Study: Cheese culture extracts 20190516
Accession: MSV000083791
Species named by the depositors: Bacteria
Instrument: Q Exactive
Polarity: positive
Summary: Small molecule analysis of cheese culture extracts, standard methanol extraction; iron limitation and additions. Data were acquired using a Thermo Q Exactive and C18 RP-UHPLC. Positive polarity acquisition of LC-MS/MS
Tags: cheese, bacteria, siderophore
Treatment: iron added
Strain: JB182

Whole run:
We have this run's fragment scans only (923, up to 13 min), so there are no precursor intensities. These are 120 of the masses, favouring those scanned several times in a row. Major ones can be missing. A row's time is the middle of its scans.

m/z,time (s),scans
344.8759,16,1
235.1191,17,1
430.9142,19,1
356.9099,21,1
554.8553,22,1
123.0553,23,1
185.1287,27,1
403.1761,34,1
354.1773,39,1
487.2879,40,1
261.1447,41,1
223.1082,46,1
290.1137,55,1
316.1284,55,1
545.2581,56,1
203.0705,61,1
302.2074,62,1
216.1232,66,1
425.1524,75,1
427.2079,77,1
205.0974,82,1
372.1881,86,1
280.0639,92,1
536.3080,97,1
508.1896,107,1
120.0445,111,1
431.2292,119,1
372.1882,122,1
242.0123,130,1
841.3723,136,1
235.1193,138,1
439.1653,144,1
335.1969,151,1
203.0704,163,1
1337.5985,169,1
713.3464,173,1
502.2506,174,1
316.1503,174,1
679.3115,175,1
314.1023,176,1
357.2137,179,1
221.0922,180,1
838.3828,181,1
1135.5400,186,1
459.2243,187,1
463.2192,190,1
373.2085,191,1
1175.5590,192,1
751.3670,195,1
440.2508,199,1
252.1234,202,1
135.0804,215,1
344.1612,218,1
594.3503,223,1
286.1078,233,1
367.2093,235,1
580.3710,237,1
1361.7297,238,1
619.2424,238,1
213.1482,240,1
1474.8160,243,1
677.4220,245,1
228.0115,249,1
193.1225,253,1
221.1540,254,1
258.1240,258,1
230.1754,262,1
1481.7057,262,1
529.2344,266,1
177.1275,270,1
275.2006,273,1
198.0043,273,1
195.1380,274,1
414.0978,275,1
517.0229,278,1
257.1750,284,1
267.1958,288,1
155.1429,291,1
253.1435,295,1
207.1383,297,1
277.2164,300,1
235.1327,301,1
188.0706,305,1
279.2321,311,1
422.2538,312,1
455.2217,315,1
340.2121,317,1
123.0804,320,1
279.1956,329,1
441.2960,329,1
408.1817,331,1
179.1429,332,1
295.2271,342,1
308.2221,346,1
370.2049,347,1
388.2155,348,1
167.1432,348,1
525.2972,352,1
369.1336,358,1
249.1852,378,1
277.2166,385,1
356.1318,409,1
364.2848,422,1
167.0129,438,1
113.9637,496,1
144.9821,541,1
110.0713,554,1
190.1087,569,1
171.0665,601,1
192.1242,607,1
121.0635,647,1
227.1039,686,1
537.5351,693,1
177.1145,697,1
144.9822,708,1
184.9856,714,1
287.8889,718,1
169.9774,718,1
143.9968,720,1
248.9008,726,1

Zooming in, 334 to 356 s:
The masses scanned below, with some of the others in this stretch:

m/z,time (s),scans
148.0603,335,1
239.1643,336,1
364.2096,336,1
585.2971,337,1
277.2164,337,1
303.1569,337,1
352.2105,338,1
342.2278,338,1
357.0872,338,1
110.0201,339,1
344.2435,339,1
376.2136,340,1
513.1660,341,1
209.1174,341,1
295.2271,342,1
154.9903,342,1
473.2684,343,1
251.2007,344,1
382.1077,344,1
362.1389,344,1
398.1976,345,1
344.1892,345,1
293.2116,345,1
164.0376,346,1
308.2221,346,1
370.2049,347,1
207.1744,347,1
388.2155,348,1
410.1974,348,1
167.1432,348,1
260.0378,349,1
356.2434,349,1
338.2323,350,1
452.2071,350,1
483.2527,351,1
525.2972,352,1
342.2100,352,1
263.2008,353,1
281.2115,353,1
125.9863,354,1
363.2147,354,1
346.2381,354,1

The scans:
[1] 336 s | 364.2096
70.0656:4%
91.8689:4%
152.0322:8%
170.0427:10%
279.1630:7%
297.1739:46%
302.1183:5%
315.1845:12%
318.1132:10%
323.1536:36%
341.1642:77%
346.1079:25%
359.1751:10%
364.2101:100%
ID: The ion is C18H31NNaO5+. This ion alone may not settle the call. Much of the strong signal is not assigned to this ion.

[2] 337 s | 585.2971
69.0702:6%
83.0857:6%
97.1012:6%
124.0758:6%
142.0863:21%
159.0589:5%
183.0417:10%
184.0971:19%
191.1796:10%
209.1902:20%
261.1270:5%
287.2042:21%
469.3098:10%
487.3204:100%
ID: C25H50N2O9PS+; most likely C25H49N2O9PS as [M+H]+. No structure assigned. Estimated probability 0.91.
Ranked candidates for C25H49N2O9PS [M+H]+: CCCCCCCCCCCC(O)CC(=O)SCCNC(=O)CCNC(=O)C(O)C(C)(C)COP(=O)(O)O 15%; CC(C)(COP(=O)(O)O)C(O)C(=O)NCCC(=O)NCCSC(=O)CCCCCCCCCCCCCO (in silico) 11%; not listed 74%
Annotated peaks: 69.0702: C5H9+; 83.0857: C6H11+; 97.1012: C7H13+; 124.0758: C7H10NO+; 142.0863: C7H12NO2+; 159.0589: C6H11N2OS+; 183.0417: C5H12O5P+; 184.0971: C9H14NO3+; 191.1796: C14H23+; 209.1902: C14H25O+; 287.2042: C16H31O2S+; 487.3204: C25H47N2O5S+ (H3PO4 lost)

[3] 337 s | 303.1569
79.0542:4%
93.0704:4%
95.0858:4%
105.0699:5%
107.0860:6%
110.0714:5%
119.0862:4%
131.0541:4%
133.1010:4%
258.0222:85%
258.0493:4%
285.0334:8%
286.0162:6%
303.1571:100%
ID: Tentative composition C16H24NaO4+. This ion alone may not settle the call.

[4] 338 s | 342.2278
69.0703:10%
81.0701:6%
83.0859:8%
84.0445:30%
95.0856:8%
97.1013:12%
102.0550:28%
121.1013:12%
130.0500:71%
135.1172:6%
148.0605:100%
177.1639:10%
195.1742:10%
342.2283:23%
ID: The ion is C18H32NO5+. Estimated probability 1.00. Likely class: Carboxylic acids and derivatives.
Annotated peaks: 69.0703: C5H9+; 81.0701: C6H9+; 83.0859: C6H11+; 84.0445: C4H6NO+; 95.0856: C7H11+; 97.1013: C7H13+; 102.0550: C4H8NO2+; 121.1013: C9H13+; 130.0500: C5H8NO3+; 135.1172: C10H15+; 148.0605: C5H10NO4+; 177.1639: C13H21+; 195.1742: C13H23O+; 342.2283: C18H32NO5+ precursor

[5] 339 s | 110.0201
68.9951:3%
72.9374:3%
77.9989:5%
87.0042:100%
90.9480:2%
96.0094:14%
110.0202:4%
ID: Likely inorganic or metal-containing ion. Estimated probability 0.92.

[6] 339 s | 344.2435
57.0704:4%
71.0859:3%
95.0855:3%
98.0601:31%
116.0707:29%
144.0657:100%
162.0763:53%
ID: C18H34NO5+; most likely C18H33NO5 as [M+H]+. No structure assigned. Estimated probability 0.99.
Annotated peaks: 57.0704: C4H9+; 98.0601: C5H8NO+; 116.0707: C5H10NO2+; 144.0657: C6H10NO3+; 162.0763: C6H12NO4+

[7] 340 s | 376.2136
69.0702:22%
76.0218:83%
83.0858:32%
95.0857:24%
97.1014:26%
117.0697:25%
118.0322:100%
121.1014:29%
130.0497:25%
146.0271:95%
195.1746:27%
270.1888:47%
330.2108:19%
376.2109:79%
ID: Low-mass fragments fit 130.0497 C5H8NO3+, 121.1014 C9H13+, 117.0697 C9H9+, 97.1014 C7H13+, 95.0857 C7H11+, 83.0858 C6H11+, 69.0702 C5H9+. No confident formula. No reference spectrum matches.

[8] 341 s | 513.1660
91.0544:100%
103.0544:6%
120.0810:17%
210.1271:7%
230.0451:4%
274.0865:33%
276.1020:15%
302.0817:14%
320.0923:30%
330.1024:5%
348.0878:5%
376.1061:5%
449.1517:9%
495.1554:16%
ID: C29H25N2O7+; most likely C29H24N2O7 as [M+H]+. No structure assigned. Estimated probability 0.94. Likely class: Carboxylic acids and derivatives.
Annotated peaks: 91.0544: C7H7+; 103.0544: C8H7+; 120.0810: C8H10N+; 210.1271: C15H16N+; 230.0451: C12H8NO4+; 274.0865: C18H12NO2+; 276.1020: C18H14NO2+; 302.0817: C19H12NO3+; 320.0923: C19H14NO4+; 348.0878: C20H14NO5+; 449.1517: C28H21N2O4+ (CH2O2 + H2O lost); 495.1554: C29H23N2O6+ (H2O lost)

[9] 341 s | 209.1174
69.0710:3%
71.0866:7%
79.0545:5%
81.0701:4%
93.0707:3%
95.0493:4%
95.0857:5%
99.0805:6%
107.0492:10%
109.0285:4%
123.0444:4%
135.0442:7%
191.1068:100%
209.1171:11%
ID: C12H17O3+; most likely C12H16O3 as [M+H]+. No structure assigned. Estimated probability 0.96.
Ranked candidates for C12H16O3 [M+H]+: 1-(2,4-dihydroxyphenyl)-1-hexanone, CCCCCC(=O)c1ccc(O)cc1O 11%; 3-(5-pentylfuran-2-yl)prop-2-enoic acid, CCCCCc1ccc(C=CC(=O)O)o1 5%; not listed 84%
Annotated peaks: 79.0545: C6H7+; 95.0493: C6H7O+; 95.0857: C7H11+; 99.0805: C6H11O+; 107.0492: C7H7O+; 135.0442: C8H7O2+ (C4H10O lost); 191.1068: C12H15O2+ (H2O lost); 209.1171: C12H17O3+ precursor

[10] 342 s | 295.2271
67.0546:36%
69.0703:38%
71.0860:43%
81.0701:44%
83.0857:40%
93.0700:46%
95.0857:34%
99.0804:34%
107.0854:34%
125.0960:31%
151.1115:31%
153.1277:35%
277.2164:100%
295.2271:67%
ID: C18H31O3+; most likely C18H30O3 as [M+H]+. No structure assigned. Estimated probability 0.96. Likely class: Fatty Acyls.
Annotated peaks: 67.0546: C5H7+; 69.0703: C5H9+; 71.0860: C5H11+; 81.0701: C6H9+; 83.0857: C6H11+; 93.0700: C7H9+; 95.0857: C7H11+; 99.0804: C6H11O+; 107.0854: C8H11+; 125.0960: C8H13O+; 151.1115: C10H15O+; 153.1277: C10H17O+; 277.2164: C18H29O2+ (H2O lost); 295.2271: C18H31O3+ precursor

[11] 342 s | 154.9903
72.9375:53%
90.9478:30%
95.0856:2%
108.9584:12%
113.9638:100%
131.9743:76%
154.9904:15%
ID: Likely inorganic or metal-containing ion. Estimated probability 0.80.

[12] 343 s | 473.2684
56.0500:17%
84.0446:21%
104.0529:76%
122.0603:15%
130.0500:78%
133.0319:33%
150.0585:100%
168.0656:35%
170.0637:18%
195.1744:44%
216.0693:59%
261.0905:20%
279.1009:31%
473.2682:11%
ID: The ion is C23H41N2O6S+. Estimated probability 0.92. Likely class: Carboxylic acids and derivatives.
Annotated peaks: 56.0500: C3H6N+; 84.0446: C4H6NO+; 104.0529: C4H10NS+; 122.0603: C7H8NO+; 130.0500: C5H8NO3+; 133.0319: C5H9O2S+; 150.0585: C5H12NO2S+; 168.0656: C8H10NO3+; 170.0637: C8H12NOS+; 195.1744: C13H23O+; 216.0693: C9H14NO3S+; 261.0905: C10H17N2O4S+; 279.1009: C10H19N2O5S+; 473.2682: C23H41N2O6S+ precursor

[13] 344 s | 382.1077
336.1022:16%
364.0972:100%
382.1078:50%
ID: Tentative composition C24H16NO4+. Estimated probability 0.83.
Annotated peaks: 336.1022: C23H14NO2+ (CH2O2 lost); 364.0972: C24H14NO3+ (H2O lost); 382.1078: C24H16NO4+ precursor

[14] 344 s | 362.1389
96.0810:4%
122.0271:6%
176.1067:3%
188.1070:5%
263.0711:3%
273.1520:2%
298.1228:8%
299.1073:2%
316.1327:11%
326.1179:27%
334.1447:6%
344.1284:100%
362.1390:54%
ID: C22H20NO4+; most likely C22H19NO4 as [M+H]+. No structure assigned. Estimated probability 0.71.
Annotated peaks: 188.1070: C12H14NO+; 298.1228: C21H16NO+ (CH2O2 + H2O lost); 316.1327: C21H18NO2+ (CH2O2 lost); 326.1179: C22H16NO2+ (2 H2O lost); 334.1447: C21H20NO3+ (CO lost); 344.1284: C22H18NO3+ (H2O lost); 362.1390: C22H20NO4+ precursor

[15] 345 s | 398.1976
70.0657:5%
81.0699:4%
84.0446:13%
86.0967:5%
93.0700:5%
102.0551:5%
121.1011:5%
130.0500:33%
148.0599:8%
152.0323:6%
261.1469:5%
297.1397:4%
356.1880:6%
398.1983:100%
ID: Mass differences fit C2H2O to 356.1880. Low-mass fragments fit 130.0500 C5H8NO3+, 121.1011 C9H13+, 102.0551 C4H8NO2+, 93.0700 C7H9+, 86.0967 C5H12N+, 84.0446 C4H6NO+, 81.0699 C6H9+, 70.0657 C4H8N+. Commonly read as 84.0446 (glutamate or glutamine fragment), though other structures fit. Formula candidates: C18H33NNaO5S+, score 0.08. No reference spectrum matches.

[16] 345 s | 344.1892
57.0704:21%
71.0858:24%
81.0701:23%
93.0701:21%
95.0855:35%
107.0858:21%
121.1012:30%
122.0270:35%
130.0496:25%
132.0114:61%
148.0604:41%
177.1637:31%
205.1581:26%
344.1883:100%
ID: Tentative composition C17H30NO4S+. Estimated probability 0.90.
Annotated peaks: 57.0704: C4H9+; 71.0858: C5H11+; 81.0701: C6H9+; 93.0701: C7H9+; 95.0855: C7H11+; 107.0858: C8H11+; 121.1012: C9H13+; 122.0270: C3H8NO2S+; 130.0496: C5H8NO3+; 132.0114: C4H6NO2S+; 148.0604: C5H10NO4+; 177.1637: C13H21+; 205.1581: C14H21O+; 344.1883: C17H30NO4S+ precursor

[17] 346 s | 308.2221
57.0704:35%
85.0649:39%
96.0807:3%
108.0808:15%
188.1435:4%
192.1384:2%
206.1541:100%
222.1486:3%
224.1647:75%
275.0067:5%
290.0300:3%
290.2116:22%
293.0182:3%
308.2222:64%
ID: C18H30NO3+; most likely C18H29NO3 as [M+H]+. No structure assigned. Estimated probability 0.99.
Annotated peaks: 57.0704: C4H9+; 85.0649: C5H9O+; 108.0808: C7H10N+; 188.1435: C13H18N+; 206.1541: C13H20NO+; 224.1647: C13H22NO2+ (C5H8O lost); 290.2116: C18H28NO2+ (H2O lost); 308.2222: C18H30NO3+ precursor

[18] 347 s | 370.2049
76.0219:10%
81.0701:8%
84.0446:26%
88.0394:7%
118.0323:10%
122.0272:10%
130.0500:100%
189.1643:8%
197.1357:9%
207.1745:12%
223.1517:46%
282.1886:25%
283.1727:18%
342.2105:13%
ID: Tentative composition C19H32NO4S+. Estimated probability 0.81. Likely class: Carboxylic acids and derivatives.
Annotated peaks: 76.0219: C2H6NS+; 81.0701: C6H9+; 84.0446: C4H6NO+; 88.0394: C3H6NO2+; 118.0323: C4H8NOS+; 122.0272: C3H8NO2S+; 130.0500: C5H8NO3+; 189.1643: C14H21+; 197.1357: C12H21S+; 207.1745: C14H23O+; 223.1517: C14H23S+; 282.1886: C16H28NOS+ (C3H4O3 lost); 283.1727: C16H27O2S+ (C3H5NO2 lost); 342.2105: C18H32NO3S+ (CO lost)

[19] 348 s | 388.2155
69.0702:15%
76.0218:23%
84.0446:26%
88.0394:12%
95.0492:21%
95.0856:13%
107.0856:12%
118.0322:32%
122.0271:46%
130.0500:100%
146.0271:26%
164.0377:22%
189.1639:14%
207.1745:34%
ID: C19H34NO5S+; most likely C19H33NO5S as [M+H]+. No structure assigned. Estimated probability 0.90. Likely class: Carboxylic acids and derivatives.
Ranked candidates for C19H33NO5S [M+H]+: CCCCCCCCCC=CC(CC(=O)O)SCC(NC(C)=O)C(=O)O (in silico) 9%; CCCCCCCCCC1CC(SCC(NC(C)=O)C(=O)O)CC(=O)O1 (in silico) 3%; not listed 88%
Annotated peaks: 69.0702: C5H9+; 76.0218: C2H6NS+; 84.0446: C4H6NO+; 88.0394: C3H6NO2+; 95.0492: C6H7O+; 95.0856: C7H11+; 107.0856: C8H11+; 118.0322: C4H8NOS+; 122.0271: C3H8NO2S+; 130.0500: C5H8NO3+; 146.0271: C5H8NO2S+; 164.0377: C5H10NO3S+; 189.1639: C14H21+; 207.1745: C14H23O+

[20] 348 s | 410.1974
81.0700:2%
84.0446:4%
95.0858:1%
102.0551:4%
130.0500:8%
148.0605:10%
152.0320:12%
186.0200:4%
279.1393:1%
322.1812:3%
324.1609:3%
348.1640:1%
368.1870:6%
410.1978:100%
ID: Comes out with scan 19, and together they fit one molecule, C19H33NO5S, as [M+H]+ there and [M+Na]+ here. So this ion is probably C19H33NNaO5S+.
Annotated peaks: 81.0700: C6H9+; 84.0446: C4H6NO+; 95.0858: C7H11+; 102.0551: C4H8NO2+; 130.0500: C5H8NO3+; 148.0605: C5H10NO4+; 152.0320: C5H7NNaO3+; 186.0200: C5H9NNaO3S+; 279.1393: C14H24NaO2S+; 322.1812: C16H29NNaO2S+ (C3H4O3 lost); 324.1609: C15H27NNaO3S+ (C4H6O2 lost); 368.1870: C17H31NNaO4S+ (C2H2O lost); 410.1978: C19H33NNaO5S+ precursor

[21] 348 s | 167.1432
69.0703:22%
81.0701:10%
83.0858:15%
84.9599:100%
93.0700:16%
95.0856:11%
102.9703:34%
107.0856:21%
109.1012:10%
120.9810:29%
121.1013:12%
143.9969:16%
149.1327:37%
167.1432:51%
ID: The ion is C11H19O+.

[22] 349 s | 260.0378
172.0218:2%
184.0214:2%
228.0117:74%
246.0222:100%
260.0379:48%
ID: C13H10NO3S+; most likely C13H9NO3S as [M+H]+. No structure assigned. Estimated probability 0.99.
Annotated peaks: 246.0222: C12H8NO3S+ (CH2 lost); 260.0379: C13H10NO3S+ precursor

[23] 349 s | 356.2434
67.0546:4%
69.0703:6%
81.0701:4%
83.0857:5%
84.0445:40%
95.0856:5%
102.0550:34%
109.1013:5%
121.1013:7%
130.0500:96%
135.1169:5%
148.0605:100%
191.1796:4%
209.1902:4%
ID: A weak lead: FA 14:1 amide of glutamic acid, C19H33NO5, [M+H]+. Estimated probability 0.68.
Annotated peaks: 69.0703: C5H9+; 83.0857: C6H11+; 84.0445: C4H6NO+; 95.0856: C7H11+; 102.0550: C4H8NO2+; 109.1013: C8H13+; 121.1013: C9H13+; 130.0500: C5H8NO3+; 135.1169: C10H15+; 148.0605: C5H10NO4+

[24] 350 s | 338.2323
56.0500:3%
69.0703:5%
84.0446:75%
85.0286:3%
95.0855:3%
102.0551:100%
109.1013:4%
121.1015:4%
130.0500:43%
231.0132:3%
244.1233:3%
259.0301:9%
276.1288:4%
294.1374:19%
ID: Likely the lipid FA 15:1 amide of aspartic acid (C19H33NO5, [M+H-H2O]+). Estimated probability 0.84.
Annotated peaks: 69.0703: C5H9+; 84.0446: C4H6NO+; 102.0551: C4H8NO2+; 121.1015: C9H13+; 130.0500: C5H8NO3+

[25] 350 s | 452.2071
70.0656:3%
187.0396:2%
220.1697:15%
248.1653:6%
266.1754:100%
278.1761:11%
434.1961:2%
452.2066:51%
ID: Formula candidates: C18H34N3O8S+, score 0.11. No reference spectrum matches.

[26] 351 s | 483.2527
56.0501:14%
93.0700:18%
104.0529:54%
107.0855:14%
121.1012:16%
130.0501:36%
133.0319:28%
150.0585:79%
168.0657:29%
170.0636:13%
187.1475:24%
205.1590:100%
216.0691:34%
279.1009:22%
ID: C24H39N2O6S+; most likely C24H38N2O6S as [M+H]+. No structure assigned. Estimated probability 0.72. Likely class: Carboxylic acids and derivatives.
Ranked candidates for C24H38N2O6S [M+H]+: CCCCCCCC=CC=CC=CC(=O)NC(CCC(=O)NC(CCSC)C(=O)O)C(=O)O (in silico) 12%; CCCCCCCC=CC=CC=CC(=O)NC(CCC(=O)O)C(=O)NC(CCSC)C(=O)O (in silico) 4%; not listed 84%
Annotated peaks: 56.0501: C3H6N+; 93.0700: C7H9+; 104.0529: C4H10NS+; 107.0855: C8H11+; 121.1012: C9H13+; 130.0501: C5H8NO3+; 133.0319: C5H9O2S+; 150.0585: C5H12NO2S+; 168.0657: C8H10NO3+; 170.0636: C8H12NOS+; 187.1475: C14H19+; 205.1590: C14H21O+; 216.0691: C9H14NO3S+; 279.1009: C10H19N2O5S+

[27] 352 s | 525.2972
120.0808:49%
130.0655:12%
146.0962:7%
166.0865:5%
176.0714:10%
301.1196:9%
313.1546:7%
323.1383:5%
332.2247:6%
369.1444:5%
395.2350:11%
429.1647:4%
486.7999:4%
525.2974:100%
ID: Low-mass fragments fit 146.0962 C10H12N+, 130.0655 C9H8N+, 120.0808 C8H10N+. Commonly read as 130.0655 (indole methylene), 120.0808 (phenylalanine immonium), though other structures fit. Formula candidates: C30H41N2O6+, score 0.13. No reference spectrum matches.

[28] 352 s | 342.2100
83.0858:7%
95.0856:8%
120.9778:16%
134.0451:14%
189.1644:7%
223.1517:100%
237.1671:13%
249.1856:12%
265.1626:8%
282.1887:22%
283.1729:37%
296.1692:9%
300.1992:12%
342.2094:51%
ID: Tentative composition C18H32NO3S+. This ion alone may not settle the call. Estimated probability 0.72.
Annotated peaks: 83.0858: C6H11+; 95.0856: C7H11+; 189.1644: C14H21+; 223.1517: C14H23S+; 237.1671: C15H25S+; 249.1856: C16H25O2+ (C2H7NOS lost); 265.1626: C16H25OS+ (C2H7NO2 lost); 282.1887: C16H28NOS+ (C2H4O2 lost); 283.1729: C16H27O2S+ (C2H5NO lost); 296.1692: C16H26NO2S+ (C2H6O lost); 300.1992: C16H30NO2S+ (C2H2O lost); 342.2094: C18H32NO3S+ precursor

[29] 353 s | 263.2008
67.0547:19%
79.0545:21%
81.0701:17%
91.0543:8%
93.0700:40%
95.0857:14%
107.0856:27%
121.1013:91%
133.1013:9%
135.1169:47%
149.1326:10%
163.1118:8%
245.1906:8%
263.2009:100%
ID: The ion is C17H27O2+. Estimated probability 1.00. Likely class: Fatty Acyls.
Annotated peaks: 67.0547: C5H7+; 79.0545: C6H7+; 81.0701: C6H9+; 91.0543: C7H7+; 93.0700: C7H9+; 95.0857: C7H11+; 107.0856: C8H11+; 121.1013: C9H13+; 133.1013: C10H13+; 135.1169: C10H15+; 149.1326: C11H17+; 163.1118: C11H15O+; 245.1906: C17H25O+ (H2O lost); 263.2009: C17H27O2+ precursor

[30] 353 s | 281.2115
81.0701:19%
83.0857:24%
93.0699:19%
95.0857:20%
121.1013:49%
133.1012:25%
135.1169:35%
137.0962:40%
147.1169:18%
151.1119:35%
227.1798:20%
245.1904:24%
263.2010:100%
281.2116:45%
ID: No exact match. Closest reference: FA 18:2;O3 ([M+H-2H2O]+ 293.2111), shifted by -12.0000 (-C). Ion formula C17H29O3+. Treat the relationship as a lead only.
Annotated peaks: 81.0701: C6H9+; 83.0857: C6H11+; 93.0699: C7H9+; 95.0857: C7H11+; 121.1013: C9H13+; 133.1012: C10H13+; 135.1169: C10H15+; 137.0962: C9H13O+; 147.1169: C11H15+; 151.1119: C10H15O+; 227.1798: C17H23+ (3 H2O lost); 245.1904: C17H25O+ (2 H2O lost); 263.2010: C17H27O2+ (H2O lost); 281.2116: C17H29O3+ precursor

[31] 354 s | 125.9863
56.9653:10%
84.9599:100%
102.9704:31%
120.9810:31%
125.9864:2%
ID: Probably not a sample metabolite as such: calcium adduct ion, CaC3H4NO2+. Estimated probability 0.65.

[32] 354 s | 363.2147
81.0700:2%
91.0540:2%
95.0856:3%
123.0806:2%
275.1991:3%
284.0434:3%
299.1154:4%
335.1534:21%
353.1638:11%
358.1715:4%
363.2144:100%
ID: Tentative composition C19H32NaO5+. This ion alone may not settle the call.

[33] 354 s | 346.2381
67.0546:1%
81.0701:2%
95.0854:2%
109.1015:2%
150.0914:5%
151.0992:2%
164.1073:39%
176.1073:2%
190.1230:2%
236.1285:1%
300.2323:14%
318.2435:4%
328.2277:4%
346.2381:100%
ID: C21H32NO3+; most likely C21H31NO3 as [M+H]+. No structure assigned. Estimated probability 0.70.
Annotated peaks: 81.0701: C6H9+; 95.0854: C7H11+; 109.1015: C8H13+; 150.0914: C9H12NO+; 164.1073: C10H14NO+; 190.1230: C12H16NO+; 300.2323: C20H30NO+ (CH2O2 lost); 318.2435: C20H32NO2+ (CO lost); 328.2277: C21H30NO2+ (H2O lost); 346.2381: C21H32NO3+ precursor

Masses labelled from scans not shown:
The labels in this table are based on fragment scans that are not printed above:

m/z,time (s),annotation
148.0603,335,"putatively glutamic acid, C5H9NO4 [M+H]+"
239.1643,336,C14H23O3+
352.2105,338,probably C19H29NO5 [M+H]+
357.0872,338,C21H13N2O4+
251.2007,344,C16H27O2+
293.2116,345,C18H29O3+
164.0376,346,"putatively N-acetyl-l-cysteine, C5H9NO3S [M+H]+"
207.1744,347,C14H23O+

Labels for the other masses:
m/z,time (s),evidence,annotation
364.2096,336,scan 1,probably C18H31NNaO5+ (the spectrum may be mixed)
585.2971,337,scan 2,probably C25H49N2O9PS [M+H]+
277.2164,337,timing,probably [M+H-H2O]+ of the molecule that gives 295.2271 (C18H30O3)
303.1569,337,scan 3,tentatively C16H24NaO4+
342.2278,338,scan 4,C18H32NO5+
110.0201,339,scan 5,probably an inorganic or metal-containing ion
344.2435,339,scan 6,probably C18H33NO5 [M+H]+
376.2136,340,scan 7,unknown
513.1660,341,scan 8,probably C29H24N2O7 [M+H]+
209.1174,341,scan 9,probably C12H16O3 [M+H]+
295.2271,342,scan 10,probably C18H30O3 [M+H]+
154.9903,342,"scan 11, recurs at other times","probably an inorganic or metal-containing ion (perhaps background, or a peak's tail)"
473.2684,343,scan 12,C23H41N2O6S+
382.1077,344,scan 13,tentatively C24H16NO4+
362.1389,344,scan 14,probably C22H19NO4 [M+H]+
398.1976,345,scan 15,unknown
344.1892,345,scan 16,tentatively C17H30NO4S+
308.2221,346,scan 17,probably C18H29NO3 [M+H]+
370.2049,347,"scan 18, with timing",probably [M+H-H2O]+ of the molecule that gives 388.2155 (C19H33NO5S)
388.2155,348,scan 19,probably C19H33NO5S [M+H]+
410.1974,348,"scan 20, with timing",probably [M+Na]+ of the molecule that gives 388.2155 (C19H33NO5S)
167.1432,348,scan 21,probably C11H19O+
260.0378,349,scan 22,probably C13H9NO3S [M+H]+
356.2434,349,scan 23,"tentatively FA 14:1 amide of glutamic acid, C19H33NO5 [M+H]+"
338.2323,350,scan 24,"likely FA 15:1 amide of aspartic acid, C19H33NO5 [M+H-H2O]+"
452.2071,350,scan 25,unknown
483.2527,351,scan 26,probably C24H38N2O6S [M+H]+
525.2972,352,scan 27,unknown
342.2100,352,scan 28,tentatively C18H32NO3S+
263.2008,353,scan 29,C17H27O2+
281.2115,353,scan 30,C17H29O3+
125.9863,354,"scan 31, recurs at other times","probably a calcium adduct ion (perhaps background, or a peak's tail)"
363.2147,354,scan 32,tentatively C19H32NaO5+
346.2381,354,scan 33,probably C21H31NO3 [M+H]+

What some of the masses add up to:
- At 342 s, 2 masses probably come from one molecule, C18H30O3: 295.2271 [M+H]+ and 277.2164 [M+H-H2O]+.
- At 348 s, 3 masses probably come from one molecule, C19H33NO5S: 388.2155 [M+H]+, 410.1974 [M+Na]+ and 370.2049 [M+H-H2O]+.